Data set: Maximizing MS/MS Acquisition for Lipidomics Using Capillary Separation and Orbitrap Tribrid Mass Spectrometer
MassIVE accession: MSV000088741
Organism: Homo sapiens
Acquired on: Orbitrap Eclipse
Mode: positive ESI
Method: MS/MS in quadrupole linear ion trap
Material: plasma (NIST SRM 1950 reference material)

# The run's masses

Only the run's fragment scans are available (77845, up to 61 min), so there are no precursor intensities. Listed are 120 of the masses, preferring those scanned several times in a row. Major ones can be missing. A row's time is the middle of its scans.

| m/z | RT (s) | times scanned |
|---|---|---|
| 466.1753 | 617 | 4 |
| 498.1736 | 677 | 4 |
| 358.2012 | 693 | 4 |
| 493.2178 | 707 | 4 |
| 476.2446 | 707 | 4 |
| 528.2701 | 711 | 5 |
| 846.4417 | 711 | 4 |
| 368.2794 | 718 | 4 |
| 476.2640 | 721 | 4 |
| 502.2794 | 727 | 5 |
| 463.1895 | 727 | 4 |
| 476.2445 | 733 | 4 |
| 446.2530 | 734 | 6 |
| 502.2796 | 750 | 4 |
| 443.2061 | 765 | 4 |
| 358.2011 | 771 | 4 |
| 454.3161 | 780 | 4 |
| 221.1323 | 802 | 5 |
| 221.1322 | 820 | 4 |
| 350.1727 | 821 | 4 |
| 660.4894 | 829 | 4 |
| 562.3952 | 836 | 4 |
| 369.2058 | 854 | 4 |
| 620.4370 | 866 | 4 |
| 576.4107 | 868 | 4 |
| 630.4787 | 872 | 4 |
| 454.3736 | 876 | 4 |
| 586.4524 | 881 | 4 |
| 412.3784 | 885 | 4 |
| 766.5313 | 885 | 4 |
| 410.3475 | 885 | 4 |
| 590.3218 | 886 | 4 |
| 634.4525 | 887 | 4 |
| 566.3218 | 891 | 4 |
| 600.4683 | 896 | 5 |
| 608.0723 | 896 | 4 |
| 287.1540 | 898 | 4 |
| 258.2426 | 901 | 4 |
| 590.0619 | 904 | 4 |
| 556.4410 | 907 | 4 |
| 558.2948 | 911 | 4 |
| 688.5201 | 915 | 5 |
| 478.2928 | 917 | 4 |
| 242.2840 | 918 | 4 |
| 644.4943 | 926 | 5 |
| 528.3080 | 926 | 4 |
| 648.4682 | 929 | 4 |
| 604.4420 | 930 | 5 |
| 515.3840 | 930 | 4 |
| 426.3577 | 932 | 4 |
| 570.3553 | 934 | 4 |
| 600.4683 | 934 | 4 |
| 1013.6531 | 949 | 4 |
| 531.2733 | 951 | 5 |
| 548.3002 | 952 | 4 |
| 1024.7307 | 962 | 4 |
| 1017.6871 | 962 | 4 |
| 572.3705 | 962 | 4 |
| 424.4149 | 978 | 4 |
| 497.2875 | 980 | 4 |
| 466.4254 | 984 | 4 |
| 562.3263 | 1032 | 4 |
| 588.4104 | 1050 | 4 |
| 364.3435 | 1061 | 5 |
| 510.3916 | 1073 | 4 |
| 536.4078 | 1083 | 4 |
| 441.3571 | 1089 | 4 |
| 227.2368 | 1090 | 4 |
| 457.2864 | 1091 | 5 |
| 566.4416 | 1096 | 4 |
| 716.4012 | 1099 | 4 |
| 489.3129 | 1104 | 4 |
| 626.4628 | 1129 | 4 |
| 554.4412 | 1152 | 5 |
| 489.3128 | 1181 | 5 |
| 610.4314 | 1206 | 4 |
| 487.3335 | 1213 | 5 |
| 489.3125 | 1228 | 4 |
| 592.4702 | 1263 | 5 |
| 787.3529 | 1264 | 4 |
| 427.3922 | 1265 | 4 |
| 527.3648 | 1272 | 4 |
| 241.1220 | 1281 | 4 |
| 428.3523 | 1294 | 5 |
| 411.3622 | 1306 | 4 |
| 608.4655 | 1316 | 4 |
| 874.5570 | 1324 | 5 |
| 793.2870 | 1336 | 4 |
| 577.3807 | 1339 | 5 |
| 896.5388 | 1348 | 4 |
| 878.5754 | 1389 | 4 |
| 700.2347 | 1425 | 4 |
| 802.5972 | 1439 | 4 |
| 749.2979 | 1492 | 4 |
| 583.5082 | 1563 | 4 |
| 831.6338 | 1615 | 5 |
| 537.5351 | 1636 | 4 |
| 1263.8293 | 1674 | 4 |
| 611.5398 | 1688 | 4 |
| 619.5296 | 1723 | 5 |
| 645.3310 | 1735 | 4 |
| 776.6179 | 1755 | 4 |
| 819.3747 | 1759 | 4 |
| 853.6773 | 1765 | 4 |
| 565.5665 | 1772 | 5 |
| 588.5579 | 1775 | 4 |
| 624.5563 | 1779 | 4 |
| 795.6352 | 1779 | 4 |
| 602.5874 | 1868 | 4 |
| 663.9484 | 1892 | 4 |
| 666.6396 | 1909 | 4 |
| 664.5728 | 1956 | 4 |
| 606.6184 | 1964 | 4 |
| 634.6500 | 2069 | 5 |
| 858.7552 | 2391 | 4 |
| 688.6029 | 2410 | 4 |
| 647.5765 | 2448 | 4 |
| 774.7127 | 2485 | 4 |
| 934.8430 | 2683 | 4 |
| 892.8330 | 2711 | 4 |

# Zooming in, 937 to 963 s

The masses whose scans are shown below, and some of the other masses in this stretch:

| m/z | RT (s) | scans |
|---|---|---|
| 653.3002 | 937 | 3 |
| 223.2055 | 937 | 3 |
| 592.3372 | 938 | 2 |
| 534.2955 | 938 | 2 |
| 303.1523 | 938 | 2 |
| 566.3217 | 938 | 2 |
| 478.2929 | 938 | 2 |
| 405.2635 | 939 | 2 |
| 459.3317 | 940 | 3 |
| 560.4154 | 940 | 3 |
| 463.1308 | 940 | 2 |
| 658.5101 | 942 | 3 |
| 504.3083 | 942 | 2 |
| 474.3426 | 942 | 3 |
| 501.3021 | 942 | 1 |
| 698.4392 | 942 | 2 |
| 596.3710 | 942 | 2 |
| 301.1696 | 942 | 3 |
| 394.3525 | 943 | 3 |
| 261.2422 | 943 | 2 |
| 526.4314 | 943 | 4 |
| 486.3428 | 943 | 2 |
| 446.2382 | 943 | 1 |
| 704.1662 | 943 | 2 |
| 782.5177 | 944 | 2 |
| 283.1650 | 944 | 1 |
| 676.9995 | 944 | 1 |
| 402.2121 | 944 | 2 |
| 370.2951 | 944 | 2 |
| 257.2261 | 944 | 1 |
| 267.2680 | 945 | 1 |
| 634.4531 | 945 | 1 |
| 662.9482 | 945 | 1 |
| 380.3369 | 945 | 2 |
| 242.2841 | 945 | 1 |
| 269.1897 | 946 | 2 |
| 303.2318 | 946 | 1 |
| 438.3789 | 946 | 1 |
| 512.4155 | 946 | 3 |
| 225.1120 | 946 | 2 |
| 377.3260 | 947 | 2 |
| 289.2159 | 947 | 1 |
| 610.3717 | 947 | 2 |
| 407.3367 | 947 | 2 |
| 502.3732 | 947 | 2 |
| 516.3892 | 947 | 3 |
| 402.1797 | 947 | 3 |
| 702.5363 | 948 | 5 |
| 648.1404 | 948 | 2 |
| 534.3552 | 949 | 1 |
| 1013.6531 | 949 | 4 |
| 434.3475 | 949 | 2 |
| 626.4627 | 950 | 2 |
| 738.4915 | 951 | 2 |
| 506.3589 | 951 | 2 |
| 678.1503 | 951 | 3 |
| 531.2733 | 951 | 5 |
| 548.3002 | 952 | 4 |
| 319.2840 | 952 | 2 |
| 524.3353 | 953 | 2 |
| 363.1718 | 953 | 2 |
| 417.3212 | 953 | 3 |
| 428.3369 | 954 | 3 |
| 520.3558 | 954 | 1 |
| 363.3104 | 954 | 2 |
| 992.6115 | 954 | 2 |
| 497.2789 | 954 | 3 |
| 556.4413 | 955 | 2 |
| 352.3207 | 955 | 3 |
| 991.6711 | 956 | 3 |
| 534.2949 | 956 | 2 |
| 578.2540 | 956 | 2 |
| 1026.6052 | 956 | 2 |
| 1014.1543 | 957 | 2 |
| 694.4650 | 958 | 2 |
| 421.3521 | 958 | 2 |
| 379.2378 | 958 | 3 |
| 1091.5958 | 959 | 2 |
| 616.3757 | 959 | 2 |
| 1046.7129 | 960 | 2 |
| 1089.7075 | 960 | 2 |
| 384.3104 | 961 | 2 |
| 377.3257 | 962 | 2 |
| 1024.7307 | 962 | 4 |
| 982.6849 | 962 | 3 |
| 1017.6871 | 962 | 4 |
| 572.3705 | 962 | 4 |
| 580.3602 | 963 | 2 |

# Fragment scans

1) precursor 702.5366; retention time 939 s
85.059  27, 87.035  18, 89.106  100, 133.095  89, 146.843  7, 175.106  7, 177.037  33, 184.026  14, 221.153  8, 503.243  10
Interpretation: Tentative composition C35H76NO12+. This scan alone may not settle the call. Much of the strong signal is not assigned to this ion.

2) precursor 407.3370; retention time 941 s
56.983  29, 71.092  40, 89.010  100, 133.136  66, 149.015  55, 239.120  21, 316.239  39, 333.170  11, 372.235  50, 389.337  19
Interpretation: Ion formula C22H47O6+; adduct and structure open. This scan alone may not settle the call. Much of the strong signal is not assigned to this ion.

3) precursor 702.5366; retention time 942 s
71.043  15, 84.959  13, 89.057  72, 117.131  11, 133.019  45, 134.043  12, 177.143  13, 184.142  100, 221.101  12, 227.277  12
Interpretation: Tentative composition C35H76NO12+. This scan alone may not settle the call. Much of the strong signal is not assigned to this ion.

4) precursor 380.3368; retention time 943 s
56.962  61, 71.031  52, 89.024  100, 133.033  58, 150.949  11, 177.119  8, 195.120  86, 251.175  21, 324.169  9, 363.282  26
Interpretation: Ion formula C20H46NO5+; adduct and structure open. This scan alone may not settle the call. Much of the strong signal is not assigned to this ion.

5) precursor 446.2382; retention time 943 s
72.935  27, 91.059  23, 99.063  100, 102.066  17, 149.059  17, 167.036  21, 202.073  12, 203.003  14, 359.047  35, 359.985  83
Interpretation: No annotation.

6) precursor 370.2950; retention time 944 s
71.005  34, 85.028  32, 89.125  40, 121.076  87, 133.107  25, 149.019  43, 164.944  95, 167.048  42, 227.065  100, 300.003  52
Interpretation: Tentative composition C21H40NO4+. Much of the strong signal is not assigned to this ion.

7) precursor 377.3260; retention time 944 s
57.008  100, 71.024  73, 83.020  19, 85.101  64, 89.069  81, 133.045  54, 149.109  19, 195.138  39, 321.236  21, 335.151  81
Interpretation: Ion formula C21H45O5+; adduct and structure open. This scan alone may not settle the call.

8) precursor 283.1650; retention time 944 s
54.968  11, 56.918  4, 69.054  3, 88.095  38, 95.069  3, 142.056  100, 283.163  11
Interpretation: Tentative composition C14H23N2O4+. This scan alone may not settle the call. Much of the strong signal is not assigned to this ion.

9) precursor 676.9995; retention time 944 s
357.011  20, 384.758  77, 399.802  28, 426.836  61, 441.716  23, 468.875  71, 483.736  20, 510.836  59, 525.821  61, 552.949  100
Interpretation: Likely inorganic or metal-containing ion. (p = 0.65)

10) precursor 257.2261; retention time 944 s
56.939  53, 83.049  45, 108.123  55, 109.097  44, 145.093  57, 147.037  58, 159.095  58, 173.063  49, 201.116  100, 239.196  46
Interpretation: Unassigned.

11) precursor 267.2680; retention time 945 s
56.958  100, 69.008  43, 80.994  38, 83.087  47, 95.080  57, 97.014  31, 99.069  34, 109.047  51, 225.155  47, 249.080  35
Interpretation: Unknown.

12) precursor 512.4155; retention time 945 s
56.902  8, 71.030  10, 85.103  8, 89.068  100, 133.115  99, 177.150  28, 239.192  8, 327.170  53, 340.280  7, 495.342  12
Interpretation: Ion formula C26H58NO8+; adduct and structure open. This scan alone may not settle the call. Much of the strong signal is not assigned to this ion.

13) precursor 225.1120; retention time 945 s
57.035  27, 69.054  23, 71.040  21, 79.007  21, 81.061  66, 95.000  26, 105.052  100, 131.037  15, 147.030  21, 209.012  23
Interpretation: Ion formula C12H17O4+; adduct and structure open. This scan alone may not settle the call.

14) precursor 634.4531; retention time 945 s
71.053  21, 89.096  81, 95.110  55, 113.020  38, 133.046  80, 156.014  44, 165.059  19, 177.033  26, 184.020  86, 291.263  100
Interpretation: Not annotated.

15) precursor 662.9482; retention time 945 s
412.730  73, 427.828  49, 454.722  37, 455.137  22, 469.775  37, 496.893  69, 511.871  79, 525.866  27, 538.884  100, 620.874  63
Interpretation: Likely inorganic or metal-containing ion. (p = 0.65)

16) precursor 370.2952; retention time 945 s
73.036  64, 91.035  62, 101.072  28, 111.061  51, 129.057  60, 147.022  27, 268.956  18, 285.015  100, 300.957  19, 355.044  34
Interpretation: Tentative composition C21H40NO4+. Much of the strong signal is not assigned to this ion.

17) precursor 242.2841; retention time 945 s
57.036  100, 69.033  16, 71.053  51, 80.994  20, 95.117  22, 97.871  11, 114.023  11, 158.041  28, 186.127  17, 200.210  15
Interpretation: Tentative composition C16H36N+.

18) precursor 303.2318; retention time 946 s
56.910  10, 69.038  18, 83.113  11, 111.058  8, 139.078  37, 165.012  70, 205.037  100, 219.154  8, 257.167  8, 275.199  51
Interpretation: Tentative composition C20H31O2+.

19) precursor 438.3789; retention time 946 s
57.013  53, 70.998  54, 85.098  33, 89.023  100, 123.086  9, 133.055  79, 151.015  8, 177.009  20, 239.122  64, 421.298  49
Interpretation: Ion formula C23H52NO6+; adduct and structure open. This scan alone may not settle the call. Much of the strong signal is not assigned to this ion.

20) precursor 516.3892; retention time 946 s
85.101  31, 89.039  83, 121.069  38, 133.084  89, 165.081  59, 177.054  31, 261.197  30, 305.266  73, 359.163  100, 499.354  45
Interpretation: Ion formula C28H54NO7+; adduct and structure open. This scan alone may not settle the call. Much of the strong signal is not assigned to this ion.

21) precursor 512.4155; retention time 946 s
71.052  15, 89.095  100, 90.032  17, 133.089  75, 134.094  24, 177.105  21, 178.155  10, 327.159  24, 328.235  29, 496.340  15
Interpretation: Tentative composition C26H58NO8+. (p = 0.54).
Annotated peaks: 89.095: C5H13O+

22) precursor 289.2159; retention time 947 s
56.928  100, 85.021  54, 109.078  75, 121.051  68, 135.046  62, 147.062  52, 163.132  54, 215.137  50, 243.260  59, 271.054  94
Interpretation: No annotation.

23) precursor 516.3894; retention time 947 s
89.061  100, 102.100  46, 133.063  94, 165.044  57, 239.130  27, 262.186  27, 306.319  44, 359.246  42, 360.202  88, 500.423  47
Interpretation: Ion formula C28H54NO7+; adduct and structure open. This scan alone may not settle the call. Much of the strong signal is not assigned to this ion.

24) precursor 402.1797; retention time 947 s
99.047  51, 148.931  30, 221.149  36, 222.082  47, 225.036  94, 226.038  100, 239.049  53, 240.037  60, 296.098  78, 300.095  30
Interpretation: No annotation.

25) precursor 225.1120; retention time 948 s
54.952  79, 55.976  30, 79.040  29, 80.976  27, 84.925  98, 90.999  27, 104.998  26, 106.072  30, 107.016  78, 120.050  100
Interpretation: Ion formula C12H17O4+; adduct and structure open. This scan alone may not settle the call. Much of the strong signal is not assigned to this ion.

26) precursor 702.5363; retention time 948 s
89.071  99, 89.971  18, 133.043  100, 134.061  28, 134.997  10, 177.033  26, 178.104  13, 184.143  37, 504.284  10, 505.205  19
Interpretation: Ion formula C35H76NO12+; adduct and structure open. This scan alone may not settle the call. Much of the strong signal is not assigned to this ion.

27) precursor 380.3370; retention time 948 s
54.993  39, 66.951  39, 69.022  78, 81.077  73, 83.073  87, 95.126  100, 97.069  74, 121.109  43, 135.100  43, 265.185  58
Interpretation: Ion formula C20H46NO5+; adduct and structure open. This scan alone may not settle the call. Much of the strong signal is not assigned to this ion.

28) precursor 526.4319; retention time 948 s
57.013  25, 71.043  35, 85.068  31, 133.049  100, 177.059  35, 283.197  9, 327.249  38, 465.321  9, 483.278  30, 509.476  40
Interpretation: Tentative composition C27H60NO8+. This scan alone may not settle the call. Much of the strong signal is not assigned to this ion.

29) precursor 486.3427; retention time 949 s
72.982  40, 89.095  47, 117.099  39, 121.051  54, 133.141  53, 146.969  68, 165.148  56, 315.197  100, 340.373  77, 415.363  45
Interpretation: Tentative composition C26H48NO7+. This scan alone may not settle the call.

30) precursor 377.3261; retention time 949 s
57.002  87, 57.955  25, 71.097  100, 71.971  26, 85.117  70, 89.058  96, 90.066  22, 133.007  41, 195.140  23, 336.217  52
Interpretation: Ion formula C21H45O5+; adduct and structure open. This scan alone may not settle the call. Much of the strong signal is not assigned to this ion.

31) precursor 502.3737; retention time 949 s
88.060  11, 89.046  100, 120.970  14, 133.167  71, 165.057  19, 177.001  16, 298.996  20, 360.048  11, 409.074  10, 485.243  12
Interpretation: Tentative composition C27H52NO7+. Much of the strong signal is not assigned to this ion.

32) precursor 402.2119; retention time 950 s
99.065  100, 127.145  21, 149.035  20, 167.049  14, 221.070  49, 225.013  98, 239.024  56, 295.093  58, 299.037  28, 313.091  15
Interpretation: Likely siloxane background ion. This scan alone may not settle the call. (p = 0.93)

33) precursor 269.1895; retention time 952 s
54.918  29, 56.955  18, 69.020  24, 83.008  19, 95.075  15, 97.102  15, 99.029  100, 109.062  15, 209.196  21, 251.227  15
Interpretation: No confident match or formula.

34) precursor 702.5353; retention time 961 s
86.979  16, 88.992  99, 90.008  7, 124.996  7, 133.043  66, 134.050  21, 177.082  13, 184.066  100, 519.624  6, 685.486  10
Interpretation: Ion formula C35H76NO12+; adduct and structure open. This scan alone may not settle the call. Much of the strong signal is not assigned to this ion.

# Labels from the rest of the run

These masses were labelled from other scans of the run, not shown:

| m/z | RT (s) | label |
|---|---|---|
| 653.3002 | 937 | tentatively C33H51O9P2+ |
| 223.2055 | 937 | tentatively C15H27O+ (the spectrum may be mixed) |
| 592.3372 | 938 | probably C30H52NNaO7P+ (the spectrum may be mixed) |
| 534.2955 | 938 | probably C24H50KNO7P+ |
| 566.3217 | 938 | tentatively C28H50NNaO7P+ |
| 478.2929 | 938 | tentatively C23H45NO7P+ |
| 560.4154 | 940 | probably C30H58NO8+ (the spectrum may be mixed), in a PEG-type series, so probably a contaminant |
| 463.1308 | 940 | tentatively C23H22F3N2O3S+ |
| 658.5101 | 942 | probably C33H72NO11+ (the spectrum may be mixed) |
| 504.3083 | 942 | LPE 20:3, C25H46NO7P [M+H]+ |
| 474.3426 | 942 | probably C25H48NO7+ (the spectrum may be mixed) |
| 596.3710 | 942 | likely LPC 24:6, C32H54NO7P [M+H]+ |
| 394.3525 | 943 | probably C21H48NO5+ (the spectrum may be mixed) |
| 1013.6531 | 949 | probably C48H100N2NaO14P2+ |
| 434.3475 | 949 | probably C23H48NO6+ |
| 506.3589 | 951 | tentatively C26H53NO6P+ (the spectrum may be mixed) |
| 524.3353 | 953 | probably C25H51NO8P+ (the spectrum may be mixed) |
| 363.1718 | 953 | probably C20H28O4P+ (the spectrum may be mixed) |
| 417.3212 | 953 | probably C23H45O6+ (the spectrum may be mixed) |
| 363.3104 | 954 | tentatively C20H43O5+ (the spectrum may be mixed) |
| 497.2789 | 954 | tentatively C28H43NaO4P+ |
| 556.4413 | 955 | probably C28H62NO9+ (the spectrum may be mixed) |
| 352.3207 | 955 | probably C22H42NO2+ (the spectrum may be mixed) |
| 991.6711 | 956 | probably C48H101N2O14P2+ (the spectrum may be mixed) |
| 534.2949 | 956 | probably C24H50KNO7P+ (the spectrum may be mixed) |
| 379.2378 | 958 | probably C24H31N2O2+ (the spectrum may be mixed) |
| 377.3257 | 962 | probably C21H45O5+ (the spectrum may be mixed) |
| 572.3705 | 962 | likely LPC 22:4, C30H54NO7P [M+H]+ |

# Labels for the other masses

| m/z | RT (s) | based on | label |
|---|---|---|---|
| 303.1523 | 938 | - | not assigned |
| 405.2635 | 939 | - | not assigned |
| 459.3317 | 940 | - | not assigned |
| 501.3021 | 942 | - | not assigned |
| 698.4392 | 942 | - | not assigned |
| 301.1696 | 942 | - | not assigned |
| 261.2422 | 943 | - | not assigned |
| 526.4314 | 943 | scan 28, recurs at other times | tentatively C27H60NO8+ (the spectrum may be mixed) (perhaps background, or a peak's tail) |
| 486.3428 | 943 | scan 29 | tentatively C26H48NO7+ |
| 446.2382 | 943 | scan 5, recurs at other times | not assigned (perhaps background, or a peak's tail) |
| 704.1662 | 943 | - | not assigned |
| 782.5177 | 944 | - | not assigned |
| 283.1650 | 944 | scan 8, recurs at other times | tentatively C14H23N2O4+ (the spectrum may be mixed) (perhaps background, or a peak's tail) |
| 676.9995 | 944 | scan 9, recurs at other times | probably an inorganic or metal-containing ion (perhaps background, or a peak's tail) |
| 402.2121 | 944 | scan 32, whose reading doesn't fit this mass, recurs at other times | not assigned (perhaps background, or a peak's tail) |
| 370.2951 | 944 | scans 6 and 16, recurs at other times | tentatively C21H40NO4+ (the spectrum may be mixed) (perhaps background, or a peak's tail) |
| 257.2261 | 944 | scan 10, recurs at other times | not assigned (perhaps background, or a peak's tail) |
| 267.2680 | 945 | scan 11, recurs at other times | not assigned (perhaps background, or a peak's tail) |
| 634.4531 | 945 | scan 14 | not assigned |
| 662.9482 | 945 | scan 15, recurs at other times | probably an inorganic or metal-containing ion (perhaps background, or a peak's tail) |
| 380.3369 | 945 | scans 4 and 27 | probably C20H46NO5+ (the spectrum may be mixed) |
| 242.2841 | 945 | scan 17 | tentatively C16H36N+ |
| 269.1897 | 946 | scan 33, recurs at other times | not assigned (perhaps background, or a peak's tail) |
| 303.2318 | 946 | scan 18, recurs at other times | tentatively C20H31O2+ (perhaps background, or a peak's tail) |
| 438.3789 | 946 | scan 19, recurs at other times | probably C23H52NO6+ (the spectrum may be mixed) (perhaps background, or a peak's tail) |
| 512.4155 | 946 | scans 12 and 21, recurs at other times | probably C26H58NO8+ (the spectrum may be mixed) (perhaps background, or a peak's tail) |
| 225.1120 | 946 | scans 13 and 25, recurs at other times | probably C12H17O4+ (perhaps background, or a peak's tail) |
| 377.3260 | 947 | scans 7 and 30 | probably C21H45O5+ |
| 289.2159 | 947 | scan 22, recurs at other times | not assigned (perhaps background, or a peak's tail) |
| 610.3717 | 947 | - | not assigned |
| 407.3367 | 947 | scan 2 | probably C22H47O6+ (the spectrum may be mixed) |
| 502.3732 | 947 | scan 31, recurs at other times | tentatively C27H52NO7+ (the spectrum may be mixed) (perhaps background, or a peak's tail) |
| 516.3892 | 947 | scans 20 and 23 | probably C28H54NO7+ (the spectrum may be mixed), in a PEG-type series, so probably a contaminant |
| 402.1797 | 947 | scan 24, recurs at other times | not assigned (perhaps background, or a peak's tail) |
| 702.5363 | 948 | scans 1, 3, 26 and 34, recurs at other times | tentatively C35H76NO12+ (the spectrum may be mixed) (perhaps background, or a peak's tail) |
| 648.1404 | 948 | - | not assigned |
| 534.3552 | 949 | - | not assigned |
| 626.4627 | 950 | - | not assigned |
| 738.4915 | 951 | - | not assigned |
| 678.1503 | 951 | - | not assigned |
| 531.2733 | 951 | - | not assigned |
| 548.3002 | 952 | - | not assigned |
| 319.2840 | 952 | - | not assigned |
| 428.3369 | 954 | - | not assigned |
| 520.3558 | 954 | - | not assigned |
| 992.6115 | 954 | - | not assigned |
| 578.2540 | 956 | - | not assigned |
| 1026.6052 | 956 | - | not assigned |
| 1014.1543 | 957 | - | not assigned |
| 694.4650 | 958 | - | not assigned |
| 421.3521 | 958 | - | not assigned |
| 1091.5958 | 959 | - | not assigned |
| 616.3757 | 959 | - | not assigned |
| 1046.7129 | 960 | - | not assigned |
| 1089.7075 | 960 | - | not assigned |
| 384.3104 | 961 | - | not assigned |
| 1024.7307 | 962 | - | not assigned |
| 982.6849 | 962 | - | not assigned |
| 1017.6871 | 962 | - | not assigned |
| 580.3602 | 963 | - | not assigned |